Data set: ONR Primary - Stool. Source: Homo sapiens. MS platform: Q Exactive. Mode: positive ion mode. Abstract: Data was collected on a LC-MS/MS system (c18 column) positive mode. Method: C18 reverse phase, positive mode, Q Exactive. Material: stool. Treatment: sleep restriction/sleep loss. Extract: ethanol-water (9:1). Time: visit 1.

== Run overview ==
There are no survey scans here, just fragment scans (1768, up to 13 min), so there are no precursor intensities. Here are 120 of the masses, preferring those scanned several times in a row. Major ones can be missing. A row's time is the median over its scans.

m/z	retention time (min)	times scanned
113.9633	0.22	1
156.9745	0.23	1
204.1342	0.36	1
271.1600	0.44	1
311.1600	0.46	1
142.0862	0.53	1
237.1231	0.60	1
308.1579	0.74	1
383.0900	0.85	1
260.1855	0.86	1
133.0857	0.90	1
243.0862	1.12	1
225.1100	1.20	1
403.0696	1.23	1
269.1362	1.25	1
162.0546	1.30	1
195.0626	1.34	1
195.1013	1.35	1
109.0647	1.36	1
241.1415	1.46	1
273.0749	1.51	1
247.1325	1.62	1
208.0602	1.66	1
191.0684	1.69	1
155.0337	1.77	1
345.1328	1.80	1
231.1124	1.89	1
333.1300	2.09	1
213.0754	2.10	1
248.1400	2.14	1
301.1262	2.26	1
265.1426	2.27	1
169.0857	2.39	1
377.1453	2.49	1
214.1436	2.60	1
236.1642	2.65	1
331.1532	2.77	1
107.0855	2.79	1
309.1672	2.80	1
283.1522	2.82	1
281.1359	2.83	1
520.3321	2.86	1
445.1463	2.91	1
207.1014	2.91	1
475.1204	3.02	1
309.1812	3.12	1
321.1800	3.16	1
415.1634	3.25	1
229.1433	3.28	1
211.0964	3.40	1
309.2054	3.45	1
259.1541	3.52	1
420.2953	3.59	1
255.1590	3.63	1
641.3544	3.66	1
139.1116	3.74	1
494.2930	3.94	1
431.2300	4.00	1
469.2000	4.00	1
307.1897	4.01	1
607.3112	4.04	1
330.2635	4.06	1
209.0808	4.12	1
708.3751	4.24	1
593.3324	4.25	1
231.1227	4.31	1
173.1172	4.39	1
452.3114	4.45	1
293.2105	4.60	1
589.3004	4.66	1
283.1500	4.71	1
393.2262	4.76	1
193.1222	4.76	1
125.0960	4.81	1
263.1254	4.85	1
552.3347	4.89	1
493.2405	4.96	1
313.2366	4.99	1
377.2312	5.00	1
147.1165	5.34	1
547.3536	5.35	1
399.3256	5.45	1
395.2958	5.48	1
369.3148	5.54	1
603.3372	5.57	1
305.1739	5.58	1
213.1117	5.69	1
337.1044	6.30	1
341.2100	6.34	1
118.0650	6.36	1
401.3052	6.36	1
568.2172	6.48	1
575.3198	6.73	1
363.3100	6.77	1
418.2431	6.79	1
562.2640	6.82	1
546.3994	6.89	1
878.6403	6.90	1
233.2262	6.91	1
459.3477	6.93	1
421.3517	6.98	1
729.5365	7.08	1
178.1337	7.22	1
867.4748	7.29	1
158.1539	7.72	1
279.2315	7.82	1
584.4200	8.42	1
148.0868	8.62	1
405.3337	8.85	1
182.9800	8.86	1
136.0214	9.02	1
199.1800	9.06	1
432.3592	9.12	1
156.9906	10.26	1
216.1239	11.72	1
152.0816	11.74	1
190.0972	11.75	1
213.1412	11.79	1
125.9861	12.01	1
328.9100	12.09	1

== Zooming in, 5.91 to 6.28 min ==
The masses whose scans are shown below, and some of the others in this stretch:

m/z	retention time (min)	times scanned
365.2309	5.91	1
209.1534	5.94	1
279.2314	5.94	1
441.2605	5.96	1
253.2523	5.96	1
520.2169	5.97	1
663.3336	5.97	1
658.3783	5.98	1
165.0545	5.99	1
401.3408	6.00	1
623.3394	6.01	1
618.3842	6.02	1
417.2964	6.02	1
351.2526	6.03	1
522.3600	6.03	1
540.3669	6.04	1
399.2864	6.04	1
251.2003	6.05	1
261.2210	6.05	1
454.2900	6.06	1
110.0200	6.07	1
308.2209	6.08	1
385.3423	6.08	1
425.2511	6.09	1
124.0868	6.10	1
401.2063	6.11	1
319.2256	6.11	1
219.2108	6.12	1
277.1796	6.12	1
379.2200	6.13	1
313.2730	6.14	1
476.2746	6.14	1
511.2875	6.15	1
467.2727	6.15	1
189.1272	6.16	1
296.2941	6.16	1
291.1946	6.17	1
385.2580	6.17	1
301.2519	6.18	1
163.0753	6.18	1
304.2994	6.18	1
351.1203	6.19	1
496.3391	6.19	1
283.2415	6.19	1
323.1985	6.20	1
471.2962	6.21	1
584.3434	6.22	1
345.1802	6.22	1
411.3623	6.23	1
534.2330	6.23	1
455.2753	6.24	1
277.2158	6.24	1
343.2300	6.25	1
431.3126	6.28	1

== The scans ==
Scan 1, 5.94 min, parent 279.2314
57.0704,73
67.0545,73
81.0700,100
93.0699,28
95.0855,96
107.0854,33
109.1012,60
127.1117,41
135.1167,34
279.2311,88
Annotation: Assigned product ions: 127.1117 C8H15O+, 109.1012 C8H13+, 95.0855 C7H11+, 81.0700 C6H9+, 67.0545 C5H7+, 57.0704 C4H9+. The ion is C18H31O2+. (p = 1.00)

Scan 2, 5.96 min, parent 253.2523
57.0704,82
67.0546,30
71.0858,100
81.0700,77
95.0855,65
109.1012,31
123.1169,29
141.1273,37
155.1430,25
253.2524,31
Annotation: Assigned product ions: 141.1273 C9H17O+, 109.1012 C8H13+, 95.0855 C7H11+, 81.0700 C6H9+, 71.0858 C5H11+, 57.0704 C4H9+. The ion is C17H33O+. (p = 1.00) Class: Fatty Acyls.

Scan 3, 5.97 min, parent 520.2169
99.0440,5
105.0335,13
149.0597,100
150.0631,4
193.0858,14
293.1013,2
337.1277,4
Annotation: Fragment formulas: 193.0858 C11H13O3+, 149.0597 C9H9O2+. Ion C26H34NO10+, likely [M+NH4]+ of C26H30O10; structure open. (p = 0.97). Class: Benzene and substituted derivatives.
Chance of each structure for C26H30O10 [M+NH4]+: 23% O=C(CCC(=O)OCCOCCOC(=O)c1ccccc1)OCCOCCOC(=O)c1ccccc1 (in silico); 77% other

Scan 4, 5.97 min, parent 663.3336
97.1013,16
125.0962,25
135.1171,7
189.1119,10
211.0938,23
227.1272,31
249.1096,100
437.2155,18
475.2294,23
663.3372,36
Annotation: Ion C33H52NaO12+, likely [M+Na]+ of C33H52O12; structure open. This ion alone may not settle the call. (p = 0.71)

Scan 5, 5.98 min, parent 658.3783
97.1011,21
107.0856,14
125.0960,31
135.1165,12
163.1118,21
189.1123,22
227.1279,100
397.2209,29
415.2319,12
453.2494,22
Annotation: Comes out with scan 4, and the two masses fit one molecule, C33H52O12, as [M+Na]+ there and [M+NH4]+ here. That would make the ion C33H56NO12+.

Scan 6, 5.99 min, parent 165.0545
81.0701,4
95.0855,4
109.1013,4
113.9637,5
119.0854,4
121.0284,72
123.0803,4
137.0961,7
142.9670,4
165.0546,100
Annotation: Fragment formulas: 121.0284 C7H5O2+, 81.0701 C6H9+. The ion is C9H9O3+. (p = 0.97)

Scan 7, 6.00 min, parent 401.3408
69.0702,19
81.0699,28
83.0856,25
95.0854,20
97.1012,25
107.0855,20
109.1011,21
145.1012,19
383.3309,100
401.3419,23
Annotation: Assigned product ions: 383.3309 C27H43O+, 97.1012 C7H13+, 83.0856 C6H11+, 81.0699 C6H9+. The ion is C27H45O2+. (p = 1.00)

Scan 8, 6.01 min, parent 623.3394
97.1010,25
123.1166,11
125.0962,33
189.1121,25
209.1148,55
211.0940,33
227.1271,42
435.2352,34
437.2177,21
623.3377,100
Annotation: Assigned product ions: 227.1271 C12H19O4+, 209.1148 C10H18NaO3+. Ion C31H52NaO11+, likely [M+Na]+ of C31H52O11; structure open. (p = 0.79)

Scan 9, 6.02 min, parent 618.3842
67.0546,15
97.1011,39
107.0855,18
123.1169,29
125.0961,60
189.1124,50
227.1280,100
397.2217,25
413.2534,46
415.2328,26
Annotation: Appears at about the same time as scan 8, and together they fit one molecule, C31H52O11, as [M+Na]+ there and [M+NH4]+ here. So this ion is probably C31H56NO11+.

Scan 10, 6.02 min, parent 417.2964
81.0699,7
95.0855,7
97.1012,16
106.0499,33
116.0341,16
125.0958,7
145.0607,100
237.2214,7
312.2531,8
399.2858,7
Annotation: Ion C21H41N2O6+, likely [M+H]+ of C21H40N2O6; structure open. This scan alone may not settle the call. (p = 0.77).
Chance of each structure for C21H40N2O6 [M+H]+: 11% CCCCCCCCCCCCCC(O)CC(=O)NCC(=O)NC(CO)C(=O)O (in silico); 4% CC(C)CCCCCCCCCCC(O)CC(=O)NCC(=O)NC(CO)C(=O)O (in silico); 85% other

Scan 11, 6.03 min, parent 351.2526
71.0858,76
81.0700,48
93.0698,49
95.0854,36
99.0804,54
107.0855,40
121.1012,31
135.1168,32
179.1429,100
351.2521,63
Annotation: Assigned product ions: 179.1429 C12H19O+, 107.0855 C8H11+, 99.0804 C6H11O+, 93.0698 C7H9+, 81.0700 C6H9+, 71.0858 C5H11+. The ion is C21H35O4+. (p = 1.00)

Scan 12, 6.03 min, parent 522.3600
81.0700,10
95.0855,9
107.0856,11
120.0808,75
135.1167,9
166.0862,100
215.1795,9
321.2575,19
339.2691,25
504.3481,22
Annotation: Assigned product ions: 504.3481 C33H46NO3+, 339.2691 C24H35O+, 321.2575 C24H33+, 166.0862 C9H12NO2+, 120.0808 C8H10N+, 107.0856 C8H11+. Ion C33H48NO4+, likely [M+H-H2O]+ of C33H49NO5; structure open. (p = 0.94). Class: Steroids and steroid derivatives.
Chance of each structure: 10% Phe-DCA, CC(CCC(=O)NC(Cc1ccccc1)C(=O)O)C1CCC2C3CCC4CC(O)CCC4(C)C3CC(O)C12C as [M+H-H2O]+; 9% CC(CCC(=O)NC(Cc1ccccc1)C(=O)O)C1CCC2C3CC=C4CC(O)CCC4(C)C3CCC12C as [M+H]+; 5% Phenylalanine conjugated chenodeoxycholic acid, CC(CCC(=O)NC(Cc1ccccc1)C(=O)O)C1CCC2C3C(O)CC4CC(O)CCC4(C)C3CCC12C as [M+H-H2O]+; 76% other

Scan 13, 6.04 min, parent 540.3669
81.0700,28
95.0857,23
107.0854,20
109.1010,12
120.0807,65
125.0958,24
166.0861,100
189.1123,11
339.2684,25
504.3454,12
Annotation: Assigned ions: 339.2684 C24H35O+, 166.0861 C9H12NO2+, 125.0958 C8H13O+, 120.0807 C8H10N+, 95.0857 C7H11+, 81.0700 C6H9+. Ion C33H50NO5+, likely [M+H]+ of C33H49NO5; structure open. (p = 0.91). Class: Steroids and steroid derivatives.
Chance of each structure for C33H49NO5 [M+H]+: 7% Phenylalanine conjugated chenodeoxycholic acid, CC(CCC(=O)NC(Cc1ccccc1)C(=O)O)C1CCC2C3C(O)CC4CC(O)CCC4(C)C3CCC12C; 6% Phe-DCA, CC(CCC(=O)NC(Cc1ccccc1)C(=O)O)C1CCC2C3CCC4CC(O)CCC4(C)C3CC(O)C12C; 87% other

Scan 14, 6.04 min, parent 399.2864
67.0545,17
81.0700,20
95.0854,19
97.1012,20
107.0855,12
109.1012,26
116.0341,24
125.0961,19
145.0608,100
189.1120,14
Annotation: Elutes with scan 10, and the two masses fit one molecule, C21H40N2O6, as [M+H]+ there and [M+H-H2O]+ here. That would make the ion C21H39N2O5+.

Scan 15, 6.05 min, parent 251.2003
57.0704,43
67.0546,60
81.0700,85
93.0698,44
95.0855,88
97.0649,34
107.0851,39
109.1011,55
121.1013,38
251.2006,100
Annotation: Peaks explained: 95.0855 C7H11+, 81.0700 C6H9+, 67.0546 C5H7+. The ion is C16H27O2+. (p = 1.00)

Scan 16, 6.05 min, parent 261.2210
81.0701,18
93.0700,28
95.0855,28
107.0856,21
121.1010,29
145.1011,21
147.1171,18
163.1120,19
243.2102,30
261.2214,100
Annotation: Precursor loses H2O to 243.2102. Peaks explained: 243.2102 C18H27+, 145.1011 C11H13+, 121.1010 C9H13+, 107.0856 C8H11+, 95.0855 C7H11+, 93.0700 C7H9+. A weak lead: FA 18:3, C18H30O2, [M+H-H2O]+. (p = 0.52)

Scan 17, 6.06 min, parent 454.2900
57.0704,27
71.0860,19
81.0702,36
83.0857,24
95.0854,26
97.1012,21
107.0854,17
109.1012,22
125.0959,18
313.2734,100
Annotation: Assigned ions: 313.2734 C19H37O3+, 109.1012 C8H13+, 95.0854 C7H11+, 83.0857 C6H11+, 81.0702 C6H9+, 57.0704 C4H9+. The ion is C21H45NO7P+. (p = 1.00)

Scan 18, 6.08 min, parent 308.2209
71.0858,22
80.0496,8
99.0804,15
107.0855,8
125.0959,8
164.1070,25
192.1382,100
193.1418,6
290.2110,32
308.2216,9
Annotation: Assigned product ions: 290.2110 C18H28NO2+, 192.1382 C12H18NO+, 164.1070 C10H14NO+, 99.0804 C6H11O+, 80.0496 C5H6N+, 71.0858 C5H11+. The ion is C18H30NO3+. (p = 0.99)

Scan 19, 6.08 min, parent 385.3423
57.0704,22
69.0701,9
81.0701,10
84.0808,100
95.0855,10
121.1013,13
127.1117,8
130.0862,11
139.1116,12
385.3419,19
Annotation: Peaks explained: 84.0808 C5H10N+, 57.0704 C4H9+. [M+H]+ of C22H44N2O3; probably Lys-C16:0, CCCCCCCCCCCCCCCC(=O)NC(CCCCN)C(=O)O or a near isomer. (p = 0.71)

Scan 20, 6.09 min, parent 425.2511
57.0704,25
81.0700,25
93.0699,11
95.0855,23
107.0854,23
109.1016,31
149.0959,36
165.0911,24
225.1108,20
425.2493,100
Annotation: Small ions: 149.0959 C10H13O+, 109.1016 C8H13+, 107.0854 C8H11+, 81.0700 C6H9+, 57.0704 C4H9+.

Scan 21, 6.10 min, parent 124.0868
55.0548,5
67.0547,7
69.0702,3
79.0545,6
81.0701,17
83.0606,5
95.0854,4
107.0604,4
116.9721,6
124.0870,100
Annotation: Precursor loses NH3 to 107.0604. Fragment formulas: 107.0604 C6H7N2+, 83.0606 C4H7N2+, 69.0702 C5H9+, 67.0547 C5H7+, 55.0548 C4H7+. Ion C6H10N3+, likely [M+H]+ of C6H9N3; structure open.

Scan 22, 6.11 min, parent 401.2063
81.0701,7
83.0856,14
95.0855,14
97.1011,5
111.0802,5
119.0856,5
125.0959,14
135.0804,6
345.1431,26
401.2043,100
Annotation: Precursor loses C4H8 to 345.1431. Small ions: 135.0804 C9H11O+, 125.0959 C8H13O+, 95.0855 C7H11+, 83.0856 C6H11+, 81.0701 C6H9+.

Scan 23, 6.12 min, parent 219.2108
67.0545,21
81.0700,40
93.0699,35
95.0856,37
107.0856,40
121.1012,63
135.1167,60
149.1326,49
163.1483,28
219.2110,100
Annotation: Assigned ions: 135.1167 C10H15+, 121.1012 C9H13+. The ion is C16H27+. (p = 1.00)

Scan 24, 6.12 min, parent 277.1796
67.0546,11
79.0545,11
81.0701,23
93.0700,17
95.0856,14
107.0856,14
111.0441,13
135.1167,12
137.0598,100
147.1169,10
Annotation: The ion is C17H25O3+. (p = 1.00)

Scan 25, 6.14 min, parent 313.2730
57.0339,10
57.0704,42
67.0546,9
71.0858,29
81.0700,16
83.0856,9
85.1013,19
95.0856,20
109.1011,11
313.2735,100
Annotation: Fragment formulas: 95.0856 C7H11+, 85.1013 C6H13+, 71.0858 C5H11+, 57.0704 C4H9+. The ion is C19H37O3+. (p = 1.00) Class: Glycerolipids.

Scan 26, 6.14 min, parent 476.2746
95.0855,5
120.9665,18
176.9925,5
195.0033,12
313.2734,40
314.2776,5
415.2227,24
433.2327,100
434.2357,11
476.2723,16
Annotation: Fragments: 433.2327 C19H39NaO7P+, 313.2734 C19H37O3+. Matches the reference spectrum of LPE 16:0: C21H44NO7P, ion [M+Na]+. The spectrum gives chain length, not branching or attachment site. Compound class: lysophosphatidylethanolamine.

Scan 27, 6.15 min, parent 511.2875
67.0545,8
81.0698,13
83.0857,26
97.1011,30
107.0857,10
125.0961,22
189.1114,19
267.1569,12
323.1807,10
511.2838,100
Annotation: Small ions: 125.0961 C8H13O+, 107.0857 C8H11+, 97.1011 C7H13+, 83.0857 C6H11+, 81.0698 C6H9+.

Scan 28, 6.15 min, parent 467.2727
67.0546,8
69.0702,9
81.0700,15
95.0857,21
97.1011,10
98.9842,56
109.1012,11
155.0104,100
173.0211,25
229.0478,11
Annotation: Ion formula probably C22H40N2NaO7+. This ion alone may not settle the call. (p = 0.52)

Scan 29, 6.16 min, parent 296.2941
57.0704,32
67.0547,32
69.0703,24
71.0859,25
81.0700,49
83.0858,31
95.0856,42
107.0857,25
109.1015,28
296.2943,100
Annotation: Fragment formulas: 95.0856 C7H11+, 81.0700 C6H9+, 67.0547 C5H7+, 57.0704 C4H9+. The ion is C19H38NO+. (p = 0.92)

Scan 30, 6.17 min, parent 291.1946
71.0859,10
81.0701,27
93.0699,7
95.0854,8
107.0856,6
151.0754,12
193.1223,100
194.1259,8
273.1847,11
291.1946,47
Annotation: The ion is C18H27O3+. (p = 0.99)

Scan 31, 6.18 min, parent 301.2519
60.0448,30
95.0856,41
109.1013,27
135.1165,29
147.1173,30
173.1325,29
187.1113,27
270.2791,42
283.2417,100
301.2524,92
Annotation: Assigned ions: 283.2417 C21H31+, 173.1325 C13H17+, 147.1173 C11H15+, 95.0856 C7H11+. The ion is C21H33O+. (p = 1.00)

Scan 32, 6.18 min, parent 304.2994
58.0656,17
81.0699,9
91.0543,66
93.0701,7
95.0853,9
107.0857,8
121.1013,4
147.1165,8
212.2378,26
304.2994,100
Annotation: Fragment formulas: 212.2378 C14H30N+, 91.0543 C7H7+, 81.0699 C6H9+, 58.0656 C3H8N+. [M]+ of C21H38N; probably Benzododecinium, CCCCCCCCCCCC[N+](C)(C)Cc1ccccc1 or a near isomer. (p = 0.89) Class: Benzene and substituted derivatives.

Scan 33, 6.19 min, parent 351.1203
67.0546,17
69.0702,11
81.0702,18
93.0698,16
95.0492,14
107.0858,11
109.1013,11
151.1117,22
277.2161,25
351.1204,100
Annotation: Small ions: 151.1117 C10H15O+, 95.0492 C6H7O+, 93.0698 C7H9+, 81.0702 C6H9+, 67.0546 C5H7+.

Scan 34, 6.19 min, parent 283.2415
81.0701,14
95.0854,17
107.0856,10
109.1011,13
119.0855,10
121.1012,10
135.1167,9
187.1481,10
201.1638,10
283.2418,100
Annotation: Assigned ions: 109.1011 C8H13+, 95.0854 C7H11+, 81.0701 C6H9+. Ion formula probably C21H31+. (p = 0.85)

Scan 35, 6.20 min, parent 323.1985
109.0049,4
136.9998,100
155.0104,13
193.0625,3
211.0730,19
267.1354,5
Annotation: Assigned product ions: 211.0730 C7H16O5P+, 155.0104 C3H8O5P+, 136.9998 C3H6O4P+. [M+H]+ of C15H31O5P, probably butyl 3-dibutoxyphosphorylpropanoate, CCCCOC(=O)CCP(=O)(OCCCC)OCCCC. (p = 0.73).
Chance of each structure for C15H31O5P [M+H]+: 73% butyl 3-dibutoxyphosphorylpropanoate, CCCCOC(=O)CCP(=O)(OCCCC)OCCCC; 27% other

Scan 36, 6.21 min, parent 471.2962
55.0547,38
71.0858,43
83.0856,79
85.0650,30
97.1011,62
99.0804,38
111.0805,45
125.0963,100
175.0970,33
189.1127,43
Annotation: Small ions: 125.0963 C8H13O+, 111.0805 C7H11O+, 97.1011 C7H13+, 83.0856 C6H11+, 71.0858 C5H11+. Candidate ion formulas, none certain: C25H43O8+, score 0.29; C26H39N4O4+, score 0.17.

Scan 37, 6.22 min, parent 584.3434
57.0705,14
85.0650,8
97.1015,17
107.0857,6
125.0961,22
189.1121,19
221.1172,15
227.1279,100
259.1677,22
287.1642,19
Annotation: Fragments: 287.1642 C18H23O3+, 227.1279 C12H19O4+, 189.1121 C9H17O4+, 125.0961 C8H13O+. Ion C30H50NO10+, likely [M+NH4]+ of C30H46O10; structure open. (p = 0.79)

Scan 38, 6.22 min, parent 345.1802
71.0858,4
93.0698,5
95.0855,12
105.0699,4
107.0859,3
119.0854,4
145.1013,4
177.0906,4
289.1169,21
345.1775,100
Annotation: Appears at about the same time as scan 35, and together they fit one molecule, C15H31O5P, as [M+H]+ there and [M+Na]+ here. Going by this scan only: Precursor loses C4H8 to 289.1169. Small ions: 119.0854 C9H11+, 105.0699 C8H9+, 95.0855 C7H11+, 93.0698 C7H9+, 71.0858 C5H11+.

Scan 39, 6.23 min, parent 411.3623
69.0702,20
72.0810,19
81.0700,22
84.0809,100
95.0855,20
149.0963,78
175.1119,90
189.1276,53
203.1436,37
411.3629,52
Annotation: Small ions: 149.0963 C10H13O+, 95.0855 C7H11+, 84.0809 C5H10N+, 81.0700 C6H9+, 69.0702 C5H9+.

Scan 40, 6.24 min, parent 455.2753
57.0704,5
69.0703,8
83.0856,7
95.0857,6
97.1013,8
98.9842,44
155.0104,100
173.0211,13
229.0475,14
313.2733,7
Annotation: Assigned ions: 229.0475 C6H14O7P+, 173.0211 C3H10O6P+, 155.0104 C3H8O5P+, 98.9842 H4O4P+. A weak lead: LPG O-15:1, C21H43O8P, [M+H]+. (p = 0.51)

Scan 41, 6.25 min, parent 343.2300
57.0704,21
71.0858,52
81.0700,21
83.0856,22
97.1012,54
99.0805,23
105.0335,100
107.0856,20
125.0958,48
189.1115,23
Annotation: Small ions: 125.0958 C8H13O+, 99.0805 C6H11O+, 97.1012 C7H13+, 83.0856 C6H11+, 71.0858 C5H11+. Candidate ion formulas, none certain: C19H35O3S+, score 0.33.

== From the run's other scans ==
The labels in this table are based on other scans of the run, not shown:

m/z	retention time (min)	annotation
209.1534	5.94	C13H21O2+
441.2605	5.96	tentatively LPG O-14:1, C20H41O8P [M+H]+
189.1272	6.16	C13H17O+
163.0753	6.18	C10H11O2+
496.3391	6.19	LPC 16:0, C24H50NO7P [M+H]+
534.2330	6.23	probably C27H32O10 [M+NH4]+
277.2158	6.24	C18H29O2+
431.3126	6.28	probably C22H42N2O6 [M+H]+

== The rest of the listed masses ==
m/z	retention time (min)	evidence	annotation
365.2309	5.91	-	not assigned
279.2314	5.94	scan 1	C18H31O2+
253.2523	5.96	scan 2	C17H33O+
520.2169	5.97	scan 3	probably C26H30O10 [M+NH4]+
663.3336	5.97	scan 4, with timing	probably [M+Na]+ of the molecule that gives 658.3783 (C33H52O12)
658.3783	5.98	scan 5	probably C33H52O12 [M+NH4]+
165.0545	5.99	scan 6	C9H9O3+
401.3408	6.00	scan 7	C27H45O2+
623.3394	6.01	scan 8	probably C31H52O11 [M+Na]+
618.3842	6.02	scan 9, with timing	probably [M+NH4]+ of the molecule that gives 623.3394 (C31H52O11)
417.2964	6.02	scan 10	probably C21H40N2O6 [M+H]+
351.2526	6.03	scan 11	C21H35O4+
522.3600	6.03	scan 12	probably C33H49NO5 [M+H-H2O]+
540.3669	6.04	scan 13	probably C33H49NO5 [M+H]+
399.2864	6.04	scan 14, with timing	probably [M+H-H2O]+ of the molecule that gives 417.2964 (C21H40N2O6)
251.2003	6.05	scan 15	C16H27O2+
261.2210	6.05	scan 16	tentatively FA 18:3, C18H30O2 [M+H-H2O]+
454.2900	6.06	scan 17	C21H45NO7P+
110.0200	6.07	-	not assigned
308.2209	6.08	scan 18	C18H30NO3+
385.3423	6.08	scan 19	likely Lys-C16:0 or an isomer, C22H44N2O3 [M+H]+
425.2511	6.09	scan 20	not assigned
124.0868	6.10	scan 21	probably C6H9N3 [M+H]+
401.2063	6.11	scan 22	not assigned
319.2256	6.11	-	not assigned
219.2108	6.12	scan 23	C16H27+
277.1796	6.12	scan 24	C17H25O3+
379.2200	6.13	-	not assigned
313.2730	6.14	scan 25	C19H37O3+
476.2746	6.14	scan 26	putatively LPE 16:0, C21H44NO7P [M+Na]+
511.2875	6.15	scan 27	not assigned
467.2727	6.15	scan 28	tentatively C22H40N2NaO7+
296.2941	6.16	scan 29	C19H38NO+
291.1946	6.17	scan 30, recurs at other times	C18H27O3+ (perhaps background, or a peak's tail)
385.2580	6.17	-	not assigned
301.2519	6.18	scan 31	C21H33O+
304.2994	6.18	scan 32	likely Benzododecinium or an isomer, C21H38N [M]+, usually a lab contaminant
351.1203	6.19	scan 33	not assigned
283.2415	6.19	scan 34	tentatively C21H31+
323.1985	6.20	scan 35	likely butyl 3-dibutoxyphosphorylpropanoate, C15H31O5P [M+H]+, usually a lab contaminant
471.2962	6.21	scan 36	not assigned
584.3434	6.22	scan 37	probably C30H46O10 [M+NH4]+
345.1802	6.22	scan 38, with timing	probably [M+Na]+ of the molecule that gives 323.1985 (likely butyl 3-dibutoxyphosphorylpropanoate), usually a lab contaminant
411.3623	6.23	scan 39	not assigned
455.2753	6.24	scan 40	tentatively LPG O-15:1, C21H43O8P [M+H]+
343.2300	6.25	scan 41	not assigned

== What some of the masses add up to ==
- At 5.98 min, 2 masses probably come from one molecule, C33H52O12: 658.3783 [M+NH4]+ and 663.3336 [M+Na]+.
- At 6.01 min, 2 masses probably come from one molecule, C31H52O11: 623.3394 [M+Na]+ and 618.3842 [M+NH4]+.
- At 6.02 min, 2 masses probably come from one molecule, C21H40N2O6: 417.2964 [M+H]+ and 399.2864 [M+H-H2O]+.
- At 6.20 min, 2 masses probably come from one molecule, likely butyl 3-dibutoxyphosphorylpropanoate (C15H31O5P), usually a lab contaminant: 323.1985 [M+H]+ and 345.1802 [M+Na]+.